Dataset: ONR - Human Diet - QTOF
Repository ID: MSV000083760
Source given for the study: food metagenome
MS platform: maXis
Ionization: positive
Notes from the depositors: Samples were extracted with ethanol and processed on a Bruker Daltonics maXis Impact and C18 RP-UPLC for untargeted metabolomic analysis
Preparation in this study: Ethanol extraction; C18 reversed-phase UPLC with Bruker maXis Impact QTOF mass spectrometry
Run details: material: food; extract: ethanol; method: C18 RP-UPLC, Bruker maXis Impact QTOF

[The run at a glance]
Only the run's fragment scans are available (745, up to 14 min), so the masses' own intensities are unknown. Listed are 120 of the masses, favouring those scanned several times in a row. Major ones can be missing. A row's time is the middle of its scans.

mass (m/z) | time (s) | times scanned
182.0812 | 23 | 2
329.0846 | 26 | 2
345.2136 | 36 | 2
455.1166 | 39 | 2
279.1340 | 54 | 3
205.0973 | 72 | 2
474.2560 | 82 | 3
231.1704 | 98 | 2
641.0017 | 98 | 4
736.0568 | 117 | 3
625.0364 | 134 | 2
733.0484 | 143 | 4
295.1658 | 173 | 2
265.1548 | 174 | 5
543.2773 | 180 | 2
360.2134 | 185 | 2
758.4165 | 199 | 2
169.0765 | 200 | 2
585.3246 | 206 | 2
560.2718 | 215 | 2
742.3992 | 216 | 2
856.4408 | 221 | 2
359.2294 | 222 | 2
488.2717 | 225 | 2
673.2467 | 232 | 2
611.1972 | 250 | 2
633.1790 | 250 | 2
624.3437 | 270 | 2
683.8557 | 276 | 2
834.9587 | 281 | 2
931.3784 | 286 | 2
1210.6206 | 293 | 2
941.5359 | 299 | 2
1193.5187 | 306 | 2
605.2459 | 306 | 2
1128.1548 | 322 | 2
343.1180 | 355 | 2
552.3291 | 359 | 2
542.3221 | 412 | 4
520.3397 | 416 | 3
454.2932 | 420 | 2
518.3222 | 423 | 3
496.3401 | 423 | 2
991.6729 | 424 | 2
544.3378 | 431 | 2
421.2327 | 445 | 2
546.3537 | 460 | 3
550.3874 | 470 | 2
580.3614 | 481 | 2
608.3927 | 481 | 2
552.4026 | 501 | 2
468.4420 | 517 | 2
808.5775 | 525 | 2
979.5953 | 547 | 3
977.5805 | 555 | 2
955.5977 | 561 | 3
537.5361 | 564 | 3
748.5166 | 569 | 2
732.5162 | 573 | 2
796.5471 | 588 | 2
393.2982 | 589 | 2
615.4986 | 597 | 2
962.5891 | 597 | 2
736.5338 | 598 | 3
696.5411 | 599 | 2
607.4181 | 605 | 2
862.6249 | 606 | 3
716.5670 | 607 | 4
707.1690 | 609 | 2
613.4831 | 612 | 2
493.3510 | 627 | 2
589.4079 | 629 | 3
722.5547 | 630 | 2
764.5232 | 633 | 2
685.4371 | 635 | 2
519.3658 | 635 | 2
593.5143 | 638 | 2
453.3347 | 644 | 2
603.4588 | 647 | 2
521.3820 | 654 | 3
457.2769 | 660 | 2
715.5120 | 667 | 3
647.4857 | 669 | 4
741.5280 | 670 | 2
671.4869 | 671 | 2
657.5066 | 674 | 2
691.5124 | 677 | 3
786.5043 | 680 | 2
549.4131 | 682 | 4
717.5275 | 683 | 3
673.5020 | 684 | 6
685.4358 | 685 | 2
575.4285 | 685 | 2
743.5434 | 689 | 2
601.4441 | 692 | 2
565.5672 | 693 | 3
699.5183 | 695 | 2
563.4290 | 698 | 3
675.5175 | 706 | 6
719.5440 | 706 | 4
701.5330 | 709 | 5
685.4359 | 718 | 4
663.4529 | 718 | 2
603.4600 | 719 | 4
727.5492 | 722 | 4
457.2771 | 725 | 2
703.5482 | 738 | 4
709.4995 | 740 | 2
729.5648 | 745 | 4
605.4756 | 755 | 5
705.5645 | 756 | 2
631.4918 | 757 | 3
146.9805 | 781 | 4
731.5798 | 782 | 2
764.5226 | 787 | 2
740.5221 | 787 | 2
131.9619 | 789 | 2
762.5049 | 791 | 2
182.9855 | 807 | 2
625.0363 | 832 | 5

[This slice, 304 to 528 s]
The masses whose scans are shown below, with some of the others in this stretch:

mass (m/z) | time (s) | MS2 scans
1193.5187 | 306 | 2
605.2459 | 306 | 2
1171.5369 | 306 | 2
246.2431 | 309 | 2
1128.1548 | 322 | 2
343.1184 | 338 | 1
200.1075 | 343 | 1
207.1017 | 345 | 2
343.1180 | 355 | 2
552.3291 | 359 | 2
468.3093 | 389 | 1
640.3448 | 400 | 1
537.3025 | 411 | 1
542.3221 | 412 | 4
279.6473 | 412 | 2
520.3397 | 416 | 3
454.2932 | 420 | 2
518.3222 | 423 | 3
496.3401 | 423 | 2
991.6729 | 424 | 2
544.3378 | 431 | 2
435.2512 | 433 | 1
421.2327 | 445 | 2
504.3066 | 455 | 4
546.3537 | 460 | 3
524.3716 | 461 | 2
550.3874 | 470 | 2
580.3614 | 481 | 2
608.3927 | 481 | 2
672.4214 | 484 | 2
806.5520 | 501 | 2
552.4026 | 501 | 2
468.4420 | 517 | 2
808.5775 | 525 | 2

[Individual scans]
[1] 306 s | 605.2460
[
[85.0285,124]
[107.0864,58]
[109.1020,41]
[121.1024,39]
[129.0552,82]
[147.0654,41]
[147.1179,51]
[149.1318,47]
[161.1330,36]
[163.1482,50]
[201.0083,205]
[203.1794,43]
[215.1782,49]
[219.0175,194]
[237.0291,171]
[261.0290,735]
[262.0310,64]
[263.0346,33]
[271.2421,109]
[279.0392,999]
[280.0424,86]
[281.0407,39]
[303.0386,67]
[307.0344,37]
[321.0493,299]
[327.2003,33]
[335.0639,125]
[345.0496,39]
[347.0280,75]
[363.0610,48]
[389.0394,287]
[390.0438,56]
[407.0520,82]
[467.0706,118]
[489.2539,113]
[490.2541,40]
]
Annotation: By mass alone: 129.0552 C6H9O3+, 85.0285 C4H5O2+. Formula: undetermined. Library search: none.

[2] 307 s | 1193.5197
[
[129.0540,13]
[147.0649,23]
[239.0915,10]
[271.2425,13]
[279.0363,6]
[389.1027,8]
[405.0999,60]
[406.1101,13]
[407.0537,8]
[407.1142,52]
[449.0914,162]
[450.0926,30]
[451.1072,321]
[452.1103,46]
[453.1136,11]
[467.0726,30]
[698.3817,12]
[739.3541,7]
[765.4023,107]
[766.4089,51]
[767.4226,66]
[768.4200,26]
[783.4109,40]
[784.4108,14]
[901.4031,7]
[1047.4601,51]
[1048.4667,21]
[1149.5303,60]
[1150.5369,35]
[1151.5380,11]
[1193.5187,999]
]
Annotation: Ion C53H86NaO28+, likely [M+Na]+ of C53H86O28; structure open. Likely class: Prenol lipids. This ion alone may not settle the call.
Fragment ions:
- 129.0540 = C6H9O3+
- 147.0649 = C6H11O4+
- 271.2425 = C20H31+
- 405.0999 = C14H22NaO12+
- 407.1142 = C23H19O7+
- 449.0914 = C15H22NaO14+
- 451.1072 = C15H24NaO14+
- 765.4023 = C38H62NaO14+
- 1047.4601 = C47H76NaO24+ (C6H10O4 lost)
- 1149.5303 = C52H86NaO26+ (CO2 lost)
- 1193.5187 = C53H86NaO28+ (precursor)

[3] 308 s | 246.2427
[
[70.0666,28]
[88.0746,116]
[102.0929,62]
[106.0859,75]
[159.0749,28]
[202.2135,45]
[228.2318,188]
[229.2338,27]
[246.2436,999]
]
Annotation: The ion is C14H32NO2+. A better scan would help confirm this.

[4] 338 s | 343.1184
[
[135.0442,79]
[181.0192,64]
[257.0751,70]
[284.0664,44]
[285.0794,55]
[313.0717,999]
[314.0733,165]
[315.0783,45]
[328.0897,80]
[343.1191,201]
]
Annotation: Tentative formulas, best first: C19H19O6+, score 0.53. If right, neutral C19H18O6, [M+H]+. Under C19H19O6+: assigned ions: 313.0717 C17H13O6+, 135.0442 C8H7O2+. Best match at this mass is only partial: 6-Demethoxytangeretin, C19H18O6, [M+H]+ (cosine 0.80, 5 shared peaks).

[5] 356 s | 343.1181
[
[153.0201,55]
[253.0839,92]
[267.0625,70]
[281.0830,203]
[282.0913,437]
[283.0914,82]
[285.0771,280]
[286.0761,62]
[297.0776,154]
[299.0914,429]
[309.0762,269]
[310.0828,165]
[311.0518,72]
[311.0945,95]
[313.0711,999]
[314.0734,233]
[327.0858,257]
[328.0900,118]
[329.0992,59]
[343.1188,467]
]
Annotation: Ion C19H19O6+, likely [M+H]+ of C19H18O6; structure open. Likely class: Flavonoids. A better scan would help confirm this.
Chance of each structure for C19H18O6 [M+H]+:
- zapotin, COc1cccc(OC)c1-c1cc(=O)c2c(OC)c(OC)ccc2o1 (0.10)
- other (0.90)
Fragment ions:
- 285.0771 = C16H13O5+ (C3H6O lost)
- 299.0914 = C17H15O5+ (C2H4O lost)
- 309.0762 = C18H13O5+
- 313.0711 = C17H13O6+ (C2H6 lost)
- 327.0858 = C18H15O6+ (CH4 lost)
- 343.1188 = C19H19O6+ (precursor)

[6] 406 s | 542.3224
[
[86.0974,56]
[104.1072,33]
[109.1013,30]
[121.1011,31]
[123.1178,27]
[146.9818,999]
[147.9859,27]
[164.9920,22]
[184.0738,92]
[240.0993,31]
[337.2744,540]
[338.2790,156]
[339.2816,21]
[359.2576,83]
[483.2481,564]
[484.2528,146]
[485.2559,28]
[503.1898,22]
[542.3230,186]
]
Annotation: Ion C26H50NNaO7P+, likely [M+Na]+ of C26H50NO7P; structure open. Likely class: Glycerophospholipids.
Fragment ions:
- 86.0974 = C5H12N+
- 146.9818 = C2H5NaO4P+
- 337.2744 = C21H37O3+
- 359.2576 = C23H35O3+
- 483.2481 = C23H41NaO7P+ (C3H9N lost)
- 542.3230 = C26H50NNaO7P+ (precursor)

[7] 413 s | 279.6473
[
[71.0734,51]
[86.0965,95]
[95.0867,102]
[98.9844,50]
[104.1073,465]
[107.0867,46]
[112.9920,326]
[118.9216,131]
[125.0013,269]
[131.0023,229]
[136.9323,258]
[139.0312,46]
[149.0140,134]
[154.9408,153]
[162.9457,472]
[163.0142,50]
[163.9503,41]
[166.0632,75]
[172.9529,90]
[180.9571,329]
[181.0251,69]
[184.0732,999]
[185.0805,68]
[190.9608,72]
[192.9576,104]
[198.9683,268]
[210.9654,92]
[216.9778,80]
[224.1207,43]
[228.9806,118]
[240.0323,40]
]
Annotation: Formula: undetermined. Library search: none.

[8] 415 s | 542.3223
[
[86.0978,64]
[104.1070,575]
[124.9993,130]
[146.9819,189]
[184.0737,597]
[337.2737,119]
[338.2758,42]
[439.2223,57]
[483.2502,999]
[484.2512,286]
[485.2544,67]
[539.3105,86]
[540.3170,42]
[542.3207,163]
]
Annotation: Likely the lipid LPC 18:2 (C26H50NO7P, [M+Na]+).
Fragment ions:
- 104.1070 = C5H14NO+
- 146.9819 = C2H5NaO4P+
- 337.2737 = C21H37O3+
- 439.2223 = C21H37NaO6P+ (C5H13NO lost)
- 483.2502 = C23H41NaO7P+ (C3H9N lost)

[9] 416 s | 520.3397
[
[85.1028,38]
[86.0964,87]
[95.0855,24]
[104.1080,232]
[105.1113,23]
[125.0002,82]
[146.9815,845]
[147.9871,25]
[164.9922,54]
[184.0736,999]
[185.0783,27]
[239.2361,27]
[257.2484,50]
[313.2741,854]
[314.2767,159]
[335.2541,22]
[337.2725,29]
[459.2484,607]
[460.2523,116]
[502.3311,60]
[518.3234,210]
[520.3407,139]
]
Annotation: Comes out with scan 8, and together they fit one molecule, C26H50NO7P, as [M+Na]+ there and [M+H]+ here. Tentatively the lipid LPC 18:2 (C26H50NO7P, [M+H]+).
Fragment ions:
- 86.0964 = C5H12N+
- 104.1080 = C5H14NO+
- 125.0002 = C2H6O4P+
- 184.0736 = C5H15NO4P+
- 257.2484 = C16H33O2+
- 313.2741 = C19H37O3+
- 502.3311 = C26H49NO6P+ (H2O lost)
- 520.3407 = C26H51NO7P+ (precursor)

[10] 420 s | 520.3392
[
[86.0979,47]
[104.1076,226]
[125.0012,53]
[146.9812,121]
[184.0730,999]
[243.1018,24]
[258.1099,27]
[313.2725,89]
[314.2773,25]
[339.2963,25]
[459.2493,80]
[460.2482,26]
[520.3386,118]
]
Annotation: Elutes with scan 8, and together they fit one molecule, C26H50NO7P, as [M+Na]+ there and [M+H]+ here. Tentatively the lipid LPC 18:2 (C26H50NO7P, [M+H]+).
Fragment ions:
- 104.1076 = C5H14NO+
- 184.0730 = C5H15NO4P+
- 520.3386 = C26H51NO7P+ (precursor)

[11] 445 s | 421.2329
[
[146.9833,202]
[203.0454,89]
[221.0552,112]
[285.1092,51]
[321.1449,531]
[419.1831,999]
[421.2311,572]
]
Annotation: The ion is C18H39NaO7P+.

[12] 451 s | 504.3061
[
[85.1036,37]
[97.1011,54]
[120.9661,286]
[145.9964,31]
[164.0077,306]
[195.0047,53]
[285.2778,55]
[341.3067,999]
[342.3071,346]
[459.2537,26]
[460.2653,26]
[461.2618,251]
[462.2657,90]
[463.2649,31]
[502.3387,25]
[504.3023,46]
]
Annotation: Likely the lipid LPE 18:0 (C23H48NO7P, [M+Na]+). A better scan would help confirm this.
Fragment ions:
- 97.1011 = C7H13+
- 164.0077 = C2H8NNaO4P+
- 341.3067 = C21H41O3+ (C2H7NNaO4P lost)
- 504.3023 = C23H48NNaO7P+ (precursor)

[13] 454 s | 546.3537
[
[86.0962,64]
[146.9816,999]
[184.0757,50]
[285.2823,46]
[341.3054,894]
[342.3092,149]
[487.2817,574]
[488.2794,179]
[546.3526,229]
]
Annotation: Likely the lipid LPC 18:0 (C26H54NO7P, [M+Na]+).
Fragment ions:
- 86.0962 = C5H12N+
- 146.9816 = C2H5NaO4P+
- 184.0757 = C12H10NO+
- 341.3054 = C21H41O3+
- 487.2817 = C23H45NaO7P+ (C3H9N lost)
- 546.3526 = C26H54NNaO7P+ (precursor)

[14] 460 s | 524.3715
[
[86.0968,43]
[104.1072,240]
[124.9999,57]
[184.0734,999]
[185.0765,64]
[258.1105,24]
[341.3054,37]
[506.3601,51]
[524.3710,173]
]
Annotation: Appears at about the same time as scan 13, and together they fit one molecule, C26H54NO7P, as [M+Na]+ there and [M+H]+ here. [M+H]+ of LPC 18:0, C26H54NO7P (rule-based lipid annotation).
Fragment ions:
- 86.0968 = C5H12N+
- 104.1072 = C5H14NO+
- 124.9999 = C2H6O4P+
- 184.0734 = C5H15NO4P+
- 506.3601 = C26H53NO6P+ (H2O lost)
- 524.3710 = C26H55NO7P+ (precursor)

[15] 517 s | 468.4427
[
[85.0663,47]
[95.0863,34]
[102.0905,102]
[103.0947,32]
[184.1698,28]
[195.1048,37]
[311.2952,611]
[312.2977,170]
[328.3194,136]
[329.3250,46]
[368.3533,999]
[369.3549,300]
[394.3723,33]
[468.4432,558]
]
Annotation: Tentative composition C29H58NO3+. The call may need more than this one scan.
Fragment ions:
- 311.2952 = C20H39O2+ (C9H19NO lost)
- 368.3533 = C23H46NO2+ (C6H12O lost)
- 468.4432 = C29H58NO3+ (precursor)

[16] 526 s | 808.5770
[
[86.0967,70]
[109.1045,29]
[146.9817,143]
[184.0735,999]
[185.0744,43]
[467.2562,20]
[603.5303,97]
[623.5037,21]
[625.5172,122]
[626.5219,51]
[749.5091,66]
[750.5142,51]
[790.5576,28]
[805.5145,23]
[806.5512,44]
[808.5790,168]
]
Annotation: Likely the lipid PC 38:6 (C46H80NO8P, [M+H]+). The selected precursor is its M+2 isotope peak.

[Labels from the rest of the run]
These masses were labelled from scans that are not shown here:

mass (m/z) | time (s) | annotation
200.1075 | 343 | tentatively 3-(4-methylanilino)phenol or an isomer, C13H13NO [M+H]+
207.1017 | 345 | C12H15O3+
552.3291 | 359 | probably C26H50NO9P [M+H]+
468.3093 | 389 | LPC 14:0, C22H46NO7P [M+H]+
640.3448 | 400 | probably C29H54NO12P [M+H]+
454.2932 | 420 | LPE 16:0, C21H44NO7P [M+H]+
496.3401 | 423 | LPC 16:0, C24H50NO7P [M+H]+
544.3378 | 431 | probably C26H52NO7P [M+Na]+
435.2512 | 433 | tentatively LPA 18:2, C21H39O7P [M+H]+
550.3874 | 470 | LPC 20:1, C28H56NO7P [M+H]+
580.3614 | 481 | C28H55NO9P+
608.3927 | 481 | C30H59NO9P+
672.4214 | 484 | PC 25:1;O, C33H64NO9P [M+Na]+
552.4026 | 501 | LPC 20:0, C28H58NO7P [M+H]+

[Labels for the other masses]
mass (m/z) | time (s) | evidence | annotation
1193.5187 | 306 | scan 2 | probably C53H86O28 [M+Na]+
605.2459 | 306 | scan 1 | unknown
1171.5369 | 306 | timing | probably [M+H]+ of the molecule that gives 1193.5187 (C53H86O28)
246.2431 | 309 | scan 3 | probably C14H32NO2+
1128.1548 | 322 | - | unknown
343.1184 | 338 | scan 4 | unknown
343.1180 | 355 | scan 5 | probably C19H18O6 [M+H]+
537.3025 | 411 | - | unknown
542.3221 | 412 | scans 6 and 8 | likely LPC 18:2, C26H50NO7P [M+Na]+
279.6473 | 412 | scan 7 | unknown
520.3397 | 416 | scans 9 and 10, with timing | probably [M+H]+ of the molecule that gives 542.3221 (likely LPC 18:2)
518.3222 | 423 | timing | probably [M+Na]+ of the molecule that gives 496.3401 (LPC 16:0)
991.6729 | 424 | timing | probably [2M+H]+ of the molecule that gives 496.3401 (LPC 16:0)
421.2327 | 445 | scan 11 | probably C18H39NaO7P+
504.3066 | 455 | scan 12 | likely LPE 18:0, C23H48NO7P [M+Na]+
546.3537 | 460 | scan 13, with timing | probably [M+Na]+ of the molecule that gives 524.3716 (LPC 18:0)
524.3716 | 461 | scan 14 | LPC 18:0, C26H54NO7P [M+H]+
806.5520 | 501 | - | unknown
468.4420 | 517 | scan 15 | tentatively C29H58NO3+
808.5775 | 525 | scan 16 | perhaps an isotope peak of C46H81NO8P+

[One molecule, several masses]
- At 306 s, 2 masses probably come from one molecule, C53H86O28: 1193.5187 [M+Na]+ and 1171.5369 [M+H]+.
- At 412 s, 2 masses probably come from one molecule, likely LPC 18:2 (C26H50NO7P): 542.3221 [M+Na]+ and 520.3397 [M+H]+.
- At 423 s, 3 masses probably come from one molecule, LPC 16:0 (C24H50NO7P): 496.3401 [M+H]+, 518.3222 [M+Na]+ and 991.6729 [2M+H]+.
- At 461 s, 2 masses probably come from one molecule, LPC 18:0 (C26H54NO7P): 524.3716 [M+H]+ and 546.3537 [M+Na]+.